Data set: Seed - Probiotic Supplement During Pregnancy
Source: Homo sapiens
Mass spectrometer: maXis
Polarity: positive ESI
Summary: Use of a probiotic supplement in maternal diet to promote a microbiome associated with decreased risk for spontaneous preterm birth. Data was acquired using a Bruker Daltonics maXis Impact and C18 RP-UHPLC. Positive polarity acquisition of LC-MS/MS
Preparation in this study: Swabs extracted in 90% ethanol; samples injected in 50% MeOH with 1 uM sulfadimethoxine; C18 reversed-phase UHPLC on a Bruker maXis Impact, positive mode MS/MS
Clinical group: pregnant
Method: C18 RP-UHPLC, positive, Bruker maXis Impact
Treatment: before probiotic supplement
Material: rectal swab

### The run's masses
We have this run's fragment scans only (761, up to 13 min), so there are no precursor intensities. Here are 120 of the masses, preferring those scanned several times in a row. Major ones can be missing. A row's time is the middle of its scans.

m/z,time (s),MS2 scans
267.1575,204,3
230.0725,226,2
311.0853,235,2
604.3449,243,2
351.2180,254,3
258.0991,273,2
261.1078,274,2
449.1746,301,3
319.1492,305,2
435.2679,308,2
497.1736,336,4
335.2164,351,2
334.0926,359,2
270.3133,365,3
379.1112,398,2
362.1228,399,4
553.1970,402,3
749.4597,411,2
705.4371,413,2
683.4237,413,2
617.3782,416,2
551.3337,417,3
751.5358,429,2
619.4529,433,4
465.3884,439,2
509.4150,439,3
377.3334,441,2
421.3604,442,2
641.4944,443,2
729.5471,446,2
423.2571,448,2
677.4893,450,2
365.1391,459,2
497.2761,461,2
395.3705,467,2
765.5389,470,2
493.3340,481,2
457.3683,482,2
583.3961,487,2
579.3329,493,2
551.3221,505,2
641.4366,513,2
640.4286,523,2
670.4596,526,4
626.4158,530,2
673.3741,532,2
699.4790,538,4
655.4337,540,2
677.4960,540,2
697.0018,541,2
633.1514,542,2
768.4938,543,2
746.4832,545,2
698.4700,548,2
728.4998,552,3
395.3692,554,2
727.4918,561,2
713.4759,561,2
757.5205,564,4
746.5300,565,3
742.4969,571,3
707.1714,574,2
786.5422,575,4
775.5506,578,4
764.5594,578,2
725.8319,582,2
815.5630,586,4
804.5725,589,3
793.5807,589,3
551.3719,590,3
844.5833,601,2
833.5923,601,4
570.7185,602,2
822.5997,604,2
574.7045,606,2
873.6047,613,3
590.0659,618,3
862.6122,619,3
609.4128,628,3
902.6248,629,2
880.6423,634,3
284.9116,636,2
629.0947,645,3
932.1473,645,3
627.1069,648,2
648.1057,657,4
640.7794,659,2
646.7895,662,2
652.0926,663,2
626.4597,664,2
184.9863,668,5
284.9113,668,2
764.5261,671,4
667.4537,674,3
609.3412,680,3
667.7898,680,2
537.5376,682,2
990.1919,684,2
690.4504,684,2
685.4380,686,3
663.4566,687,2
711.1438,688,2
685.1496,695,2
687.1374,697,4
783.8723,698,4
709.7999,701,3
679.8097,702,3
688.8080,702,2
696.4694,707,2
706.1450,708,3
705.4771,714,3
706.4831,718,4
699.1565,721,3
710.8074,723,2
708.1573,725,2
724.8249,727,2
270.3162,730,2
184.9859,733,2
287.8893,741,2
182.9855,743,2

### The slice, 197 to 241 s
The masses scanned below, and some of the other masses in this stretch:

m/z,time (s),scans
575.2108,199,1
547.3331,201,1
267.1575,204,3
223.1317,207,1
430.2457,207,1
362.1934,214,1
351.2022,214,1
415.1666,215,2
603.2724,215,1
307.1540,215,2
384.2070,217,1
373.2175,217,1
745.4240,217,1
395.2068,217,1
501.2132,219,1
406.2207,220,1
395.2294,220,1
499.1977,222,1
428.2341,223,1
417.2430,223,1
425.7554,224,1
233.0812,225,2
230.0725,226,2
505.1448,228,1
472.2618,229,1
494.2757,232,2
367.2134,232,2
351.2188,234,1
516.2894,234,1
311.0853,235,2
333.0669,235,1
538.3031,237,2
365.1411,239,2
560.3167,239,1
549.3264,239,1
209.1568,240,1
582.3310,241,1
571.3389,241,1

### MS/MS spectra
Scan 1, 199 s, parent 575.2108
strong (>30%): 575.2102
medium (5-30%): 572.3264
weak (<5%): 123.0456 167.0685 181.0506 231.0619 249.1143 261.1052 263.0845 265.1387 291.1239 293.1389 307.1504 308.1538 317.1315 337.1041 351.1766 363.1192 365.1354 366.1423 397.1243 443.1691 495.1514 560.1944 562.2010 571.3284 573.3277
Ion formula probably C27H36NaO12+.

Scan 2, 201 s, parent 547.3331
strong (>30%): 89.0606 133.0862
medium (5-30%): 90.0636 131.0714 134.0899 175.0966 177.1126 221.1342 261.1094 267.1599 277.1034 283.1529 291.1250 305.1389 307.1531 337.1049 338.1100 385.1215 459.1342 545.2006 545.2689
[M+H]+ of C24H50O13, probably dodecaethylene glycol, OCCOCCOCCOCCOCCOCCOCCOCCOCCOCCOCCOCCO. Likely class: Organooxygen compounds.
Peak formulas, by exact mass: 89.0606: C4H9O2+ from *CCOCCO; 131.0714: C6H11O3+; 133.0862: C6H13O3+ from *CCOCCOCCO; 175.0966: C8H15O4+; 177.1126: C8H17O4+ from *CCOCCOCCOCCO; 221.1342: C17H17+; 267.1599: C15H23O4+; 283.1529: C15H23O5+; 291.1250: C16H19O5+
Structure candidates for C24H50O13 [M+H]+, most likely first: dodecaethylene glycol, OCCOCCOCCOCCOCCOCCOCCOCCOCCOCCOCCOCCO 75%; other 25%

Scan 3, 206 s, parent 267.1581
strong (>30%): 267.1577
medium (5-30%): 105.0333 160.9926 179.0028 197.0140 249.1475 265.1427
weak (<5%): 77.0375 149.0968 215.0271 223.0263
Ion C13H24NaO4+, likely [M+Na]+ of C13H24O4; structure open.

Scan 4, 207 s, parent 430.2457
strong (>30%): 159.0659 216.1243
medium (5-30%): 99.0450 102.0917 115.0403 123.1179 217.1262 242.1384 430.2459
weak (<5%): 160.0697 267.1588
[M+H]+ of C21H35NO8, probably COC(=O)CCC(=O)OCCN1C(C)(C)CC(OC(=O)CCC(=O)OC)CC1(C)C.
Peak formulas, by exact mass: 99.0450: C5H7O2+; 102.0917: C5H12NO+; 115.0403: C5H7O3+ from *C(=O)CCC(=O)OC; 123.1179: C9H15+; 159.0659: C7H11O4+ from *CCOC(=O)CCC(=O)OC; 216.1243: C10H18NO4+; 242.1384: C12H20NO4+ (loss of C9H16O4); 430.2459: C21H36NO8+ (precursor)
Structure candidates for C21H35NO8 [M+H]+, most likely first: COC(=O)CCC(=O)OCCN1C(C)(C)CC(OC(=O)CCC(=O)OC)CC1(C)C 78%; other 22%

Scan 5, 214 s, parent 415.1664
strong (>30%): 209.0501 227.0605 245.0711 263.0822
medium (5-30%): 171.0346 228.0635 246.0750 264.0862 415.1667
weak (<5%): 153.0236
Reads as calcium adduct ion (CaC18H31O8+). This scan alone may not settle the call.

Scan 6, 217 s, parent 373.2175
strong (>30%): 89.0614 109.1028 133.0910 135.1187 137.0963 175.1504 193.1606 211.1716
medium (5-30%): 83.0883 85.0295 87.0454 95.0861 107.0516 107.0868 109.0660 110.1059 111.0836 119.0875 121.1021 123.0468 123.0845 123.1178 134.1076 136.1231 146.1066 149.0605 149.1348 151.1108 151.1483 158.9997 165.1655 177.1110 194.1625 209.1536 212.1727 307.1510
Fragments with one fitting formula: 165.1655 C12H21+, 135.1187 C10H15+, 123.1178 C9H15+, 121.1021 C9H13+, 109.1028 C8H13+, 107.0868 C8H11+, 89.0614 C4H9O2+, 87.0454 C4H7O2+, 85.0295 C4H5O2+. Commonly read as 89.0614 (polyethylene glycol unit), though other structures fit. No confident formula. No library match.

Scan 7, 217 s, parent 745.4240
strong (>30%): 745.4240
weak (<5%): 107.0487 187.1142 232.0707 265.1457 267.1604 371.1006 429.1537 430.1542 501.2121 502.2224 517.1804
Tentatively HO-PEG16-OH, OCCOCCOCCOCCOCCOCCOCCOCCOCCOCCOCCOCCOCCOCCOCCOCCO (C32H66O17, [M+Na]+). This ion alone may not settle the call.
Peak formulas, by exact mass: 187.1142: C13H15O+; 265.1457: C15H21O4+; 267.1604: C15H23O4+; 429.1537: C14H30NaO13+; 501.2121: C18H38NaO14+; 517.1804: C17H34NaO16+; 745.4240: C32H66NaO17+ (precursor)

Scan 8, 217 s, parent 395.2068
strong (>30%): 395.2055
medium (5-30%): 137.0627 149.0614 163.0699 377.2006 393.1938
Composition C19H32NaO7+; not identified further. This ion alone may not settle the call.

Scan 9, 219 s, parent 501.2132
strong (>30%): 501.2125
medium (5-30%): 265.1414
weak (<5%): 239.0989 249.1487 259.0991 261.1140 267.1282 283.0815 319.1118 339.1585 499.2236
Ion formula probably C25H34NaO9+. This ion alone may not settle the call.
Peak formulas, by exact mass: 259.0991: C15H15O4+; 261.1140: C15H17O4+; 501.2125: C25H34NaO9+ (precursor)

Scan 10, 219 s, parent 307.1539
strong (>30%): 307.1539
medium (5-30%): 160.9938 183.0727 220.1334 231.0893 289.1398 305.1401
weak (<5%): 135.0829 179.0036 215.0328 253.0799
Ion formula probably C15H24NaO5+. This scan alone may not settle the call.

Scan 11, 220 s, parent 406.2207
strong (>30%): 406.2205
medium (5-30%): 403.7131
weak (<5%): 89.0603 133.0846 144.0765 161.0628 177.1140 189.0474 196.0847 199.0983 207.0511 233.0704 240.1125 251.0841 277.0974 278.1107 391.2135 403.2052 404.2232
Ion formula probably C22H32NO6+. This spectrum alone may not be enough to confirm it.

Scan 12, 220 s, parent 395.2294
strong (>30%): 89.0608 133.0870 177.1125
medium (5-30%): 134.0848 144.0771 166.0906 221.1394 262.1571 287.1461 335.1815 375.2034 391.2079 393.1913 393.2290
Reads as magnesium adduct ion (MgC18H33N3O5+).

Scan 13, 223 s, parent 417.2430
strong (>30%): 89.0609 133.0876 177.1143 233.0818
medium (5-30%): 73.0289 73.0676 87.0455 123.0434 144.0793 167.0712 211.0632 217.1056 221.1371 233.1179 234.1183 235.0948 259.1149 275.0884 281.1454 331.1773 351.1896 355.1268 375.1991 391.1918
Fragments with one fitting formula: 89.0609 C4H9O2+, 87.0455 C4H7O2+, 73.0289 C3H5O2+. Commonly read as 89.0609 (polyethylene glycol unit), though other structures fit. No confident formula. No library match.

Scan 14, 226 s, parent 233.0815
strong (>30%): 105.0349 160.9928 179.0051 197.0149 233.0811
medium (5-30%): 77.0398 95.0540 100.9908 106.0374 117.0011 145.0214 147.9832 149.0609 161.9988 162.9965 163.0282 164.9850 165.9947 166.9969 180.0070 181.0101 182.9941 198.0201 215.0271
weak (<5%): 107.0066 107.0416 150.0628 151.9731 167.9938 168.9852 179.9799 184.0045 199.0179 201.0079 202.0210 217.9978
Composition C11H14NaO4+; not identified further. Some main peaks are unassigned, so the spectrum may be mixed.

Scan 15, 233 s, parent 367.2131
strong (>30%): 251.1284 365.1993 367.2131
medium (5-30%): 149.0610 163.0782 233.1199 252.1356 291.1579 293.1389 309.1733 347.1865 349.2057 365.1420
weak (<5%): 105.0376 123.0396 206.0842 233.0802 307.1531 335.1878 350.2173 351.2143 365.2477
Ion formula probably C20H31O6+.
Peak formulas, by exact mass: 149.0610: C9H9O2+; 233.1199: C14H17O3+ (loss of C6H14O3); 251.1284: C14H19O4+ (loss of C6H12O2); 291.1579: C17H23O4+ (loss of C3H8O2); 293.1389: C16H21O5+ (loss of C4H10O); 307.1531: C17H23O5+ (loss of C3H8O); 309.1733: C17H25O5+ (loss of C3H6O); 335.1878: C19H27O5+ (loss of CH4O); 367.2131: C20H31O6+ (precursor)

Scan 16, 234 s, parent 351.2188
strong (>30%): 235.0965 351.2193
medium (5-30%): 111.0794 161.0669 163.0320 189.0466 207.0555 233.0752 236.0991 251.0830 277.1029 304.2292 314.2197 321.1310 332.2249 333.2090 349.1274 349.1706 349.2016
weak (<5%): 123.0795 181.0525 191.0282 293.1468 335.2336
Ion formula probably C18H32NaO5+. This scan alone may not settle the call.

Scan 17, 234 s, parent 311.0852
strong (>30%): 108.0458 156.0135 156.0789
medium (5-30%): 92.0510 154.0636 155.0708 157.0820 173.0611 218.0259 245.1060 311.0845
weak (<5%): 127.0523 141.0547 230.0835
Tentatively Sulfadimethoxine, COc1cc(NS(=O)(=O)c2ccc(N)cc2)nc(OC)n1 (C12H14N4O4S, [M+H]+). Likely class: Benzene and substituted derivatives. This scan alone may not settle the call.
Peak formulas, by exact mass: 92.0510: C6H6N+; 108.0458: C6H6NO+; 155.0708: C8H11O3+ (loss of C4H4N4OS); 156.0135: C6H6NO2S+ (loss of C6H9N3O2); 245.1060: C12H13N4O2+ (loss of H2O2S); 311.0845: C12H15N4O4S+ (precursor)
Structure candidates for C12H14N4O4S [M+H]+, most likely first: Sulfadimethoxine, COc1cc(NS(=O)(=O)c2ccc(N)cc2)nc(OC)n1 68%; sulphamoprine, COc1cc(OC)nc(NS(=O)(=O)c2ccc(N)cc2)n1 8%; Sulfadoxine, COc1ncnc(NS(=O)(=O)c2ccc(N)cc2)c1OC 4%; other 20%

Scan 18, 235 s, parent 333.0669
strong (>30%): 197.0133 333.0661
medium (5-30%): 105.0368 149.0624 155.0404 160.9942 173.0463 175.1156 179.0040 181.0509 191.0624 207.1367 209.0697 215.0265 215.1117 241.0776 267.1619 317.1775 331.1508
Elutes with scan 17, and the two masses fit one molecule, C12H14N4O4S, as [M+H]+ there and [M+Na]+ here. [M+Na]+ of C12H14N4O4S; a weak lead is Sulfadimethoxine, COc1cc(NS(=O)(=O)c2ccc(N)cc2)nc(OC)n1 or something close to it. This ion alone may not settle the call.
Peak formulas, by exact mass: 105.0368: C4H9OS+; 241.0776: C9H13N4O2S+ (loss of C3HNaO2); 333.0661: C12H14N4NaO4S+ (precursor)

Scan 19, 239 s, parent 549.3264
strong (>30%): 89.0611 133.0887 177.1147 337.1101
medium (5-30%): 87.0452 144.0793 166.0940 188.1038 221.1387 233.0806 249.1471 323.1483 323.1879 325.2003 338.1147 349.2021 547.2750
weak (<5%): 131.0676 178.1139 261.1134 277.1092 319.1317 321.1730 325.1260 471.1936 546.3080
Fragments with one fitting formula: 89.0611 C4H9O2+, 87.0452 C4H7O2+. Commonly read as 89.0611 (polyethylene glycol unit), though other structures fit. No confident formula. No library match.

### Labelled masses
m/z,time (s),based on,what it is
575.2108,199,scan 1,tentatively C27H36NaO12+
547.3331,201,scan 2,"likely dodecaethylene glycol, C24H50O13 [M+H]+, usually a lab contaminant"
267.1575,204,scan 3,probably C13H24O4 [M+Na]+
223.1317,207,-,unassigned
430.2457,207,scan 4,"likely COC(=O)CCC(=O)OCCN1C(C)(C)CC(OC(=O)CCC(=O)OC)CC1(C)C, C21H35NO8 [M+H]+, usually a lab contaminant"
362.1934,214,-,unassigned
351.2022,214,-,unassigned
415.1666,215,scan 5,probably a calcium adduct ion
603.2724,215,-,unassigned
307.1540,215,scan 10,tentatively C15H24NaO5+
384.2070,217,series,"probably an ethoxylated polymer, in a series 44.026 Da apart in neutral mass"
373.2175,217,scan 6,unassigned
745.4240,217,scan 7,"tentatively HO-PEG16-OH, C32H66O17 [M+Na]+, usually a lab contaminant"
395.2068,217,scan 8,probably C19H32NaO7+
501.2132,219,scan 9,tentatively C25H34NaO9+
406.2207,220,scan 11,tentatively C22H32NO6+
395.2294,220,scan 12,probably a magnesium adduct ion
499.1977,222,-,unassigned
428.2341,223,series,"probably an ethoxylated polymer, in a series 44.026 Da apart in neutral mass"
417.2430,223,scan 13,unassigned
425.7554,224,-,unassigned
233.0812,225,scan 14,probably C11H14NaO4+ (the spectrum may be mixed)
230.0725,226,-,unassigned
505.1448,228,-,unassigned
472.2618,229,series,"probably an ethoxylated polymer, in a series 44.026 Da apart in neutral mass"
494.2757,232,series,"probably an ethoxylated polymer, in a series 44.026 Da apart in neutral mass"
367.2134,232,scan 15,tentatively C20H31O6+
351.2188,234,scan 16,tentatively C18H32NaO5+
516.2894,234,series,"probably an ethoxylated polymer, in a series 44.026 Da apart in neutral mass"
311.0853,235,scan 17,"tentatively Sulfadimethoxine, C12H14N4O4S [M+H]+, often an added standard"
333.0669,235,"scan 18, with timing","probably [M+Na]+ of the molecule that gives 311.0853 (tentatively Sulfadimethoxine), often an added standard"
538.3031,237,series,"probably an ethoxylated polymer, in a series 44.026 Da apart in neutral mass"
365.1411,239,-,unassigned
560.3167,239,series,"probably an ethoxylated polymer, in a series 44.026 Da apart in neutral mass"
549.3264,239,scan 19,unassigned
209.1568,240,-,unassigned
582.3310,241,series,"probably an ethoxylated polymer, in a series 44.026 Da apart in neutral mass"
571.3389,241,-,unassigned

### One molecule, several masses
- At 235 s, 2 masses probably come from one molecule, tentatively Sulfadimethoxine (C12H14N4O4S), often an added standard: 311.0853 [M+H]+ and 333.0669 [M+Na]+.